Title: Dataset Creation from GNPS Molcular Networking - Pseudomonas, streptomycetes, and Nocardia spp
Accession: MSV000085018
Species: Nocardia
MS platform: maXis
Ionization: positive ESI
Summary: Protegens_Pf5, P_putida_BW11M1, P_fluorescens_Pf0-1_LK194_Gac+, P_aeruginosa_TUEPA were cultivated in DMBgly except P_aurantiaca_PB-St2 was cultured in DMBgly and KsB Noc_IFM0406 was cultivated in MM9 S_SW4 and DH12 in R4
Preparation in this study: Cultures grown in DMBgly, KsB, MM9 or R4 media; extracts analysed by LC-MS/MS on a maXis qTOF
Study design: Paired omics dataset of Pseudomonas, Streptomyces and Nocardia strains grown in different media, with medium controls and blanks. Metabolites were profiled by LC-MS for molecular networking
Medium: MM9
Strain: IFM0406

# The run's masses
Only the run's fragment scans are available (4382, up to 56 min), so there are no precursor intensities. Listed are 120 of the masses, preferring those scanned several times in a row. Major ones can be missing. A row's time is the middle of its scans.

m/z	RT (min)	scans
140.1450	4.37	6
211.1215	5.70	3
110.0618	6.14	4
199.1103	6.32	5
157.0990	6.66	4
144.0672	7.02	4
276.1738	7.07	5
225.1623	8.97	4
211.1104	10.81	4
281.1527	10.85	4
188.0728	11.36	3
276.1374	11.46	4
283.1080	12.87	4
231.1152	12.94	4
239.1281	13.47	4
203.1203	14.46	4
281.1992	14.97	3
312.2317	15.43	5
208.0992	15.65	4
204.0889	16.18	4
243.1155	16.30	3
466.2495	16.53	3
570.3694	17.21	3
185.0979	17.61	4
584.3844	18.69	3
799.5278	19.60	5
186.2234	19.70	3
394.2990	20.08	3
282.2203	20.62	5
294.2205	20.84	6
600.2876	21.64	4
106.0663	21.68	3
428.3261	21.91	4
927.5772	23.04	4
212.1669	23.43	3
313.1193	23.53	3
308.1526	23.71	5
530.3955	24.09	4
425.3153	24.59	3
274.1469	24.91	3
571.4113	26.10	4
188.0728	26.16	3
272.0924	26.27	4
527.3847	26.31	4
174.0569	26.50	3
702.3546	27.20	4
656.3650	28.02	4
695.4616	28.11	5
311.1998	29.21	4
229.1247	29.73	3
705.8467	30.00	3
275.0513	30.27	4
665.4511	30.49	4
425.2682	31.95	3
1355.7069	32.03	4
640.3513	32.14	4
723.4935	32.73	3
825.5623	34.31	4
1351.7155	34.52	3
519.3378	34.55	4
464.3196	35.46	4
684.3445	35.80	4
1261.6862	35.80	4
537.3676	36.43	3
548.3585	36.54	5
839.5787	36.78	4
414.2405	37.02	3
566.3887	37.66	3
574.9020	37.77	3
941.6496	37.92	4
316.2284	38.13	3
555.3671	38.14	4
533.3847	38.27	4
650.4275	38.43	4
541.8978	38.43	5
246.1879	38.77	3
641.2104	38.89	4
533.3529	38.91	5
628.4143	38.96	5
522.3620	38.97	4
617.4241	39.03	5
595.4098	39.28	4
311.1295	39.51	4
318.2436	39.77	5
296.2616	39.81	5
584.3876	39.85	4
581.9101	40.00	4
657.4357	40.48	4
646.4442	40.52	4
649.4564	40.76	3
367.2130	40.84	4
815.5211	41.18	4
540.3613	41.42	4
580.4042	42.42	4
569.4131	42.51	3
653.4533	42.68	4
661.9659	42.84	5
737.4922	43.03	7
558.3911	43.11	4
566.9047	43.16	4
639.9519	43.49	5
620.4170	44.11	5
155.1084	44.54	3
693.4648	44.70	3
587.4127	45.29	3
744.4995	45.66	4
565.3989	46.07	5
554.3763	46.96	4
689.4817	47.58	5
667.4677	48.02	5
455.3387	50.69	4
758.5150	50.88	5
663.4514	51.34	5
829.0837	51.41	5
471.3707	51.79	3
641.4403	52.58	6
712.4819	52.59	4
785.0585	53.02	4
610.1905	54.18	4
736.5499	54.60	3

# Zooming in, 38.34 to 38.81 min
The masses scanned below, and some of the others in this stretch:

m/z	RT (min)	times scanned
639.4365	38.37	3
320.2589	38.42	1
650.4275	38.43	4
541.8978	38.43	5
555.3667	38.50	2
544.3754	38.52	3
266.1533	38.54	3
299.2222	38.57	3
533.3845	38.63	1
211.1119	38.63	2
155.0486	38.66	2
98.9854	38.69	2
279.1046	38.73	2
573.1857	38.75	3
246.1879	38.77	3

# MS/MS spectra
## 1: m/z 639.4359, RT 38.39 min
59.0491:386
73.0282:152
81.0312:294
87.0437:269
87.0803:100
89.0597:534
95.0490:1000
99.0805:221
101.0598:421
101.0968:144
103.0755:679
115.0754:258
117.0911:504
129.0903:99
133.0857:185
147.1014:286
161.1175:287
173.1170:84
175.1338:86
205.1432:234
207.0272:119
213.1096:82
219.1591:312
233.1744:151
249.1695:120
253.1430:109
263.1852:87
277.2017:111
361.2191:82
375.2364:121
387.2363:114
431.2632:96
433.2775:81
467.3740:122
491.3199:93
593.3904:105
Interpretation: Mass differences fit C2H6O to 593.3904. Low-mass fragments fit 101.0968 C6H13O+, 89.0597 C4H9O2+, 87.0437 C4H7O2+, 73.0282 C3H5O2+, 59.0491 C3H7O+. Possible markers: 89.0597 (polyethylene glycol unit).

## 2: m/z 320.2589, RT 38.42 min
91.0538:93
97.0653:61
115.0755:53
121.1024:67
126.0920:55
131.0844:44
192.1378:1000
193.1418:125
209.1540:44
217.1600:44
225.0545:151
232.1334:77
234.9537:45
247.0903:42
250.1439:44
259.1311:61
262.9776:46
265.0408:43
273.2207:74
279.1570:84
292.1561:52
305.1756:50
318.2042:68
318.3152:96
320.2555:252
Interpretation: Low-mass fragments fit 126.0920 C7H12NO+, 121.1024 C9H13+, 97.0653 C6H9O+, 91.0538 C7H7+.

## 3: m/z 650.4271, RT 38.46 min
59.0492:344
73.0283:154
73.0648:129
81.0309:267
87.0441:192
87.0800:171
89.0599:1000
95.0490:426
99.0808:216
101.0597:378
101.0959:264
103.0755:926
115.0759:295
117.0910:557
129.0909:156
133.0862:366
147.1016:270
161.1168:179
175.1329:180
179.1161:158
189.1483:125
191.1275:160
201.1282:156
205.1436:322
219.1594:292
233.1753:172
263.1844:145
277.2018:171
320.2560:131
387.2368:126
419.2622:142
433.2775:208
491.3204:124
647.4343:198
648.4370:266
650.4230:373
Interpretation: Low-mass fragments fit 115.0759 C6H11O2+, 89.0599 C4H9O2+, 87.0441 C4H7O2+, 73.0283 C3H5O2+, 59.0492 C3H7O+. Possible markers: 89.0599 (polyethylene glycol unit).

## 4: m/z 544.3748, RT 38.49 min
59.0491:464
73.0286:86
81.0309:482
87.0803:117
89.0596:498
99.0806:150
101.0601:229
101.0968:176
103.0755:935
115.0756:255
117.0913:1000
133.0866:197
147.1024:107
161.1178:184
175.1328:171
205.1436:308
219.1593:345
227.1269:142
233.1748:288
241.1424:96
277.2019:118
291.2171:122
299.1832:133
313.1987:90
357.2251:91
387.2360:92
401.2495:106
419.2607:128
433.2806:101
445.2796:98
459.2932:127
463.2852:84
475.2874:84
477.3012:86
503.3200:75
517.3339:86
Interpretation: Tentative composition C25H54NO11+. This spectrum alone may not be enough to confirm it. (p = 0.55).
Annotated peaks: m/z 459.2932 C24H43O8+ | m/z 445.2796 C23H41O8+ | m/z 433.2806 C22H41O8+ | m/z 291.2171 C15H31O5+ | m/z 277.2019 C14H29O5+ | m/z 241.1424 C13H21O4+ | m/z 233.1748 C12H25O4+ | m/z 227.1269 C12H19O4+ | m/z 219.1593 C11H23O4+ | m/z 205.1436 C10H21O4+ | m/z 175.1328 C9H19O3+ | m/z 161.1178 C8H17O3+ | m/z 147.1024 C7H15O3+ | m/z 133.0866 C6H13O3+ | m/z 117.0913 C6H13O2+ | m/z 115.0756 C6H11O2+ | m/z 103.0755 C5H11O2+ | m/z 101.0968 C6H13O+ | m/z 101.0601 C5H9O2+ | m/z 99.0806 C6H11O+ | m/z 89.0596 C4H9O2+ | m/z 87.0803 C5H11O+ | m/z 73.0286 C3H5O2+ | m/z 59.0491 C3H7O+

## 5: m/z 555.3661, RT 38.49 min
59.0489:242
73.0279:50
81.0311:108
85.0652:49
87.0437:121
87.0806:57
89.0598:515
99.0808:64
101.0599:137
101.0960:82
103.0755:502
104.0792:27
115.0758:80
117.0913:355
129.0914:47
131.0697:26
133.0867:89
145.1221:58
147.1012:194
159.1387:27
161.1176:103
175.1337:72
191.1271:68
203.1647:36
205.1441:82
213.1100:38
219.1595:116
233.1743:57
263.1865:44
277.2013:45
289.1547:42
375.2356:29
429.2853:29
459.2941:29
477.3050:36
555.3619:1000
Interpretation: Low-mass fragments fit 159.1387 C9H19O2+, 133.0867 C6H13O3+, 89.0598 C4H9O2+, 87.0437 C4H7O2+, 73.0279 C3H5O2+, 59.0489 C3H7O+. Possible markers: 133.0867 (polyethylene glycol unit), 89.0598 (polyethylene glycol unit).

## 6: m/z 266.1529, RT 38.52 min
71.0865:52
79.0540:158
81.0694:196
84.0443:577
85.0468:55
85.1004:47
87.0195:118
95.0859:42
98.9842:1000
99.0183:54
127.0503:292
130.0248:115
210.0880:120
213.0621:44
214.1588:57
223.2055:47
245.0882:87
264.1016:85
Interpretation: Mass differences fit C4H8 to 210.0880. Low-mass fragments fit 84.0443 C4H6NO+, 81.0694 C6H9+, 79.0540 C6H7+, 71.0865 C5H11+. Possible markers: 84.0443 (glutamate or glutamine fragment).

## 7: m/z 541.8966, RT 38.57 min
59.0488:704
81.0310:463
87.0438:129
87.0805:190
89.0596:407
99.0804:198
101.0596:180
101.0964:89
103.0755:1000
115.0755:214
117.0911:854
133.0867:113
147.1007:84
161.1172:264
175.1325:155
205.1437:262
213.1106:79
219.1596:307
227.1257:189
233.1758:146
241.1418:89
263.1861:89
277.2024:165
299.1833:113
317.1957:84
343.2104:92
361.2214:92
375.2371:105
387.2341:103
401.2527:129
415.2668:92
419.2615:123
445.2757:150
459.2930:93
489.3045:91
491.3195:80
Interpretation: Low-mass fragments fit 133.0867 C6H13O3+, 89.0596 C4H9O2+, 87.0438 C4H7O2+, 59.0488 C3H7O+. Possible markers: 89.0596 (polyethylene glycol unit).

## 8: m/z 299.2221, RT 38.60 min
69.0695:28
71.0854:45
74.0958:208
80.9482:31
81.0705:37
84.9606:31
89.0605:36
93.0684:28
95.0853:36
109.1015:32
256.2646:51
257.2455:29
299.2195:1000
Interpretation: Low-mass fragments fit 109.1015 C8H13+, 95.0853 C7H11+, 89.0605 C4H9O2+, 81.0705 C6H9+, 74.0958 C4H12N+, 71.0854 C5H11+, 69.0695 C5H9+. Possible markers: 89.0605 (polyethylene glycol unit).

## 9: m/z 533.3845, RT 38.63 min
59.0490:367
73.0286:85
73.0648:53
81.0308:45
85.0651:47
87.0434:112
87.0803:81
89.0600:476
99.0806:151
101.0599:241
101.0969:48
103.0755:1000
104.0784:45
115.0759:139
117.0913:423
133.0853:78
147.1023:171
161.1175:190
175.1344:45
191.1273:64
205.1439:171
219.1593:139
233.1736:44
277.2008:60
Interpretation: Low-mass fragments fit 147.1023 C7H15O3+, 89.0600 C4H9O2+, 87.0434 C4H7O2+, 73.0286 C3H5O2+, 59.0490 C3H7O+. Possible markers: 89.0600 (polyethylene glycol unit). Ranked ion formulas (unconfirmed): C27H53N2O8+, score 0.19.

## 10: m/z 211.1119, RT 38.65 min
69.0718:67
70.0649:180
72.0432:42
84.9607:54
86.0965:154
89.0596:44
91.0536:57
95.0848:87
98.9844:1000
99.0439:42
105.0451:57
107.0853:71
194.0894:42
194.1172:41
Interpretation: Low-mass fragments fit 86.0965 C5H12N+. Possible markers: 86.0965 (leucine or isoleucine immonium).

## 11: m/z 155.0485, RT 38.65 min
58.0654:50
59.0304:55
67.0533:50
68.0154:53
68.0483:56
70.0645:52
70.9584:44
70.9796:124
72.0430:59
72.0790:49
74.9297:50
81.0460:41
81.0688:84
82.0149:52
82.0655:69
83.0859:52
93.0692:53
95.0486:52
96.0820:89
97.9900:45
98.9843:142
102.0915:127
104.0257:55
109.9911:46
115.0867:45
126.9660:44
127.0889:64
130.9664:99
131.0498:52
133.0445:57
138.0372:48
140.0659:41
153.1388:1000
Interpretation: Tentative composition C4H12O4P+. Much of the strong signal is not assigned to this ion.

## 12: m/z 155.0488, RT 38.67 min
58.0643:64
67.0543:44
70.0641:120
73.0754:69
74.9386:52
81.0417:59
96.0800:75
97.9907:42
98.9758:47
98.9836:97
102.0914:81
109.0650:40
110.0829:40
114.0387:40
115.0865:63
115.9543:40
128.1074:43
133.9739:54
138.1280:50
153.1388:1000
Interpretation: Low-mass fragments fit 73.0754 C3H9N2+, 58.0643 C3H8N+.

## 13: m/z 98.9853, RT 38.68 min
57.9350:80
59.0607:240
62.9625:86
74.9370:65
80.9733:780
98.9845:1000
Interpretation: Tentative composition H4O4P+. Possibly formed in the source. (p = 0.82).
Annotated peaks: m/z 98.9845 H4O4P+ precursor | m/z 80.9733 H2O3P+ loss of H2O

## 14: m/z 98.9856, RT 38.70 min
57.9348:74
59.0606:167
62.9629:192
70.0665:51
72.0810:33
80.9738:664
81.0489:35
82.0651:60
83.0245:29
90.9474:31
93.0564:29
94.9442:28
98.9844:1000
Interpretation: Tentative composition H4O4P+. Possibly formed in the source. (p = 0.81).
Annotated peaks: m/z 98.9844 H4O4P+ precursor | m/z 80.9738 H2O3P+ loss of H2O

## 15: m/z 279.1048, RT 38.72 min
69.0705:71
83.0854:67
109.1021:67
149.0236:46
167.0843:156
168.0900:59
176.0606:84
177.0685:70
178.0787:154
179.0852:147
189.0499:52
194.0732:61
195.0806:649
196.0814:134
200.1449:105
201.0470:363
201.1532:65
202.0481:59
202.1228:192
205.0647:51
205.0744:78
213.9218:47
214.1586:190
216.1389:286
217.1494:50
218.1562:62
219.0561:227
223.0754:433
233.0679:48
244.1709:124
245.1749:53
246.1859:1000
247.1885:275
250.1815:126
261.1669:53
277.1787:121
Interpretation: Tentative composition C18H15O3+. Much of the strong signal is not assigned to this ion.

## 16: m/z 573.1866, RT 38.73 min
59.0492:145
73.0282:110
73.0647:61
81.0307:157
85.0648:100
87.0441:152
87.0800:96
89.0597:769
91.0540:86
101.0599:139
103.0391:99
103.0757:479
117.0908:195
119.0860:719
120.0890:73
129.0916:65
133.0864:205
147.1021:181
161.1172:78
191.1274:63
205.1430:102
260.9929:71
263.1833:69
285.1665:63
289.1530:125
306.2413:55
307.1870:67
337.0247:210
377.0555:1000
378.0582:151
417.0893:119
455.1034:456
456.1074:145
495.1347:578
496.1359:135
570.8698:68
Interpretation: Mass differences fit C6H6 to 495.1347. Low-mass fragments fit 147.1021 C7H15O3+, 129.0916 C7H13O2+, 119.0860 C9H11+, 103.0391 C4H7O3+, 91.0540 C7H7+, 89.0597 C4H9O2+, 87.0441 C4H7O2+, 73.0282 C3H5O2+, 59.0492 C3H7O+. Possible markers: 89.0597 (polyethylene glycol unit).

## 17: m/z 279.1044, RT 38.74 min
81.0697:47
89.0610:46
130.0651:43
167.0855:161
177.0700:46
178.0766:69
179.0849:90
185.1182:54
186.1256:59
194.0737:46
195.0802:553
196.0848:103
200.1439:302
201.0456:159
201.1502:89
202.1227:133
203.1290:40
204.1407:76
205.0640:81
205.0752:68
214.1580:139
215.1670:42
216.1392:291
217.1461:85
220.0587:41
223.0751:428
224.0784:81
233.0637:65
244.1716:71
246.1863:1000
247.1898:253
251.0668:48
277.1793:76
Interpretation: Tentative composition C18H15O3+. Much of the strong signal is not assigned to this ion.

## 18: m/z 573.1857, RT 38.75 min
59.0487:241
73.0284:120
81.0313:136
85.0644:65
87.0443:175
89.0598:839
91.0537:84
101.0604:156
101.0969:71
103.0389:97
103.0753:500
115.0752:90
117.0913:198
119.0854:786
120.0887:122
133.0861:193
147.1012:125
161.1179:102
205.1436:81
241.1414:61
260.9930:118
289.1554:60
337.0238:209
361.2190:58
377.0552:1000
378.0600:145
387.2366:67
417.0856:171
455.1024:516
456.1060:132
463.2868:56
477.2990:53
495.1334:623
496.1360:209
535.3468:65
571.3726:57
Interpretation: Mass differences fit C6H6 to 495.1334. Low-mass fragments fit 161.1179 C8H17O3+, 119.0854 C9H11+, 103.0389 C4H7O3+, 101.0969 C6H13O+, 101.0604 C5H9O2+, 91.0537 C7H7+, 89.0598 C4H9O2+, 87.0443 C4H7O2+, 73.0284 C3H5O2+, 59.0487 C3H7O+. Possible markers: 89.0598 (polyethylene glycol unit).

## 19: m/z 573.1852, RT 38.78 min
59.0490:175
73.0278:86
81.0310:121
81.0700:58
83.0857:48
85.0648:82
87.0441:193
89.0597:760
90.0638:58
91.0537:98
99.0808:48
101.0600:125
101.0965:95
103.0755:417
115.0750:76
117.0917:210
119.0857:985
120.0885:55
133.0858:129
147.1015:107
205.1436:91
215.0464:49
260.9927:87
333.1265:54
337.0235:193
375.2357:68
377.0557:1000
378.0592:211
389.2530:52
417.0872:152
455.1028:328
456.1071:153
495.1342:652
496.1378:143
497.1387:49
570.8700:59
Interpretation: Mass differences fit C6H6 to 495.1342. Ranked ion formulas (unconfirmed): C25H33O15+, score 0.50; C23H34NaO15+, score 0.15; C20H33N2O17+, score 0.12. The first would be C25H32O15 as [M+H]+. Under C25H33O15+: fragment formulas: 495.1342 C19H27O15+, 455.1028 C16H23O15+, 417.0872 C13H21O15+, 377.0557 C10H17O15+, 205.1436 C10H21O4+, 147.1015 C7H15O3+, 133.0858 C6H13O3+, 119.0857 C9H11+, 117.0917 C6H13O2+, 115.0750 C6H11O2+, 103.0755 C5H11O2+, 101.0965 C6H13O+, 101.0600 C5H9O2+, 99.0808 C6H11O+, 91.0537 C7H7+, 89.0597 C4H9O2+, 87.0441 C4H7O2+, 85.0648 C5H9O+, 83.0857 C6H11+, 81.0700 C6H9+, 73.0278 C3H5O2+, 59.0490 C3H7O+.

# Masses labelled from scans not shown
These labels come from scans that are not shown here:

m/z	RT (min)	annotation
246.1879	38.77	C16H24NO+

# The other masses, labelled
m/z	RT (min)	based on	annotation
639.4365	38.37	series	likely a PEG-type polymer or detergent, one of a series 44.026 Da apart in neutral mass
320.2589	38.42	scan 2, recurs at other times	not assigned (perhaps background, or a peak's tail)
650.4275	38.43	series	likely a PEG-type polymer or detergent, one of a series 44.026 Da apart in neutral mass
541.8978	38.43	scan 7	not assigned
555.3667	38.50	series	likely a PEG-type polymer or detergent, one of a series 44.026 Da apart in neutral mass
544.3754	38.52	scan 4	tentatively C25H54NO11+, in a PEG-type series, so probably a contaminant
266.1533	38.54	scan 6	not assigned
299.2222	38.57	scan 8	not assigned
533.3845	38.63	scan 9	not assigned
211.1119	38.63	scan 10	not assigned
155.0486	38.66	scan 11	tentatively C4H12O4P+ (the spectrum may be mixed)
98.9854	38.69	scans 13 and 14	tentatively H4O4P+
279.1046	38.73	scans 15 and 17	tentatively C18H15O3+ (the spectrum may be mixed)
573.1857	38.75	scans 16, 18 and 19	not assigned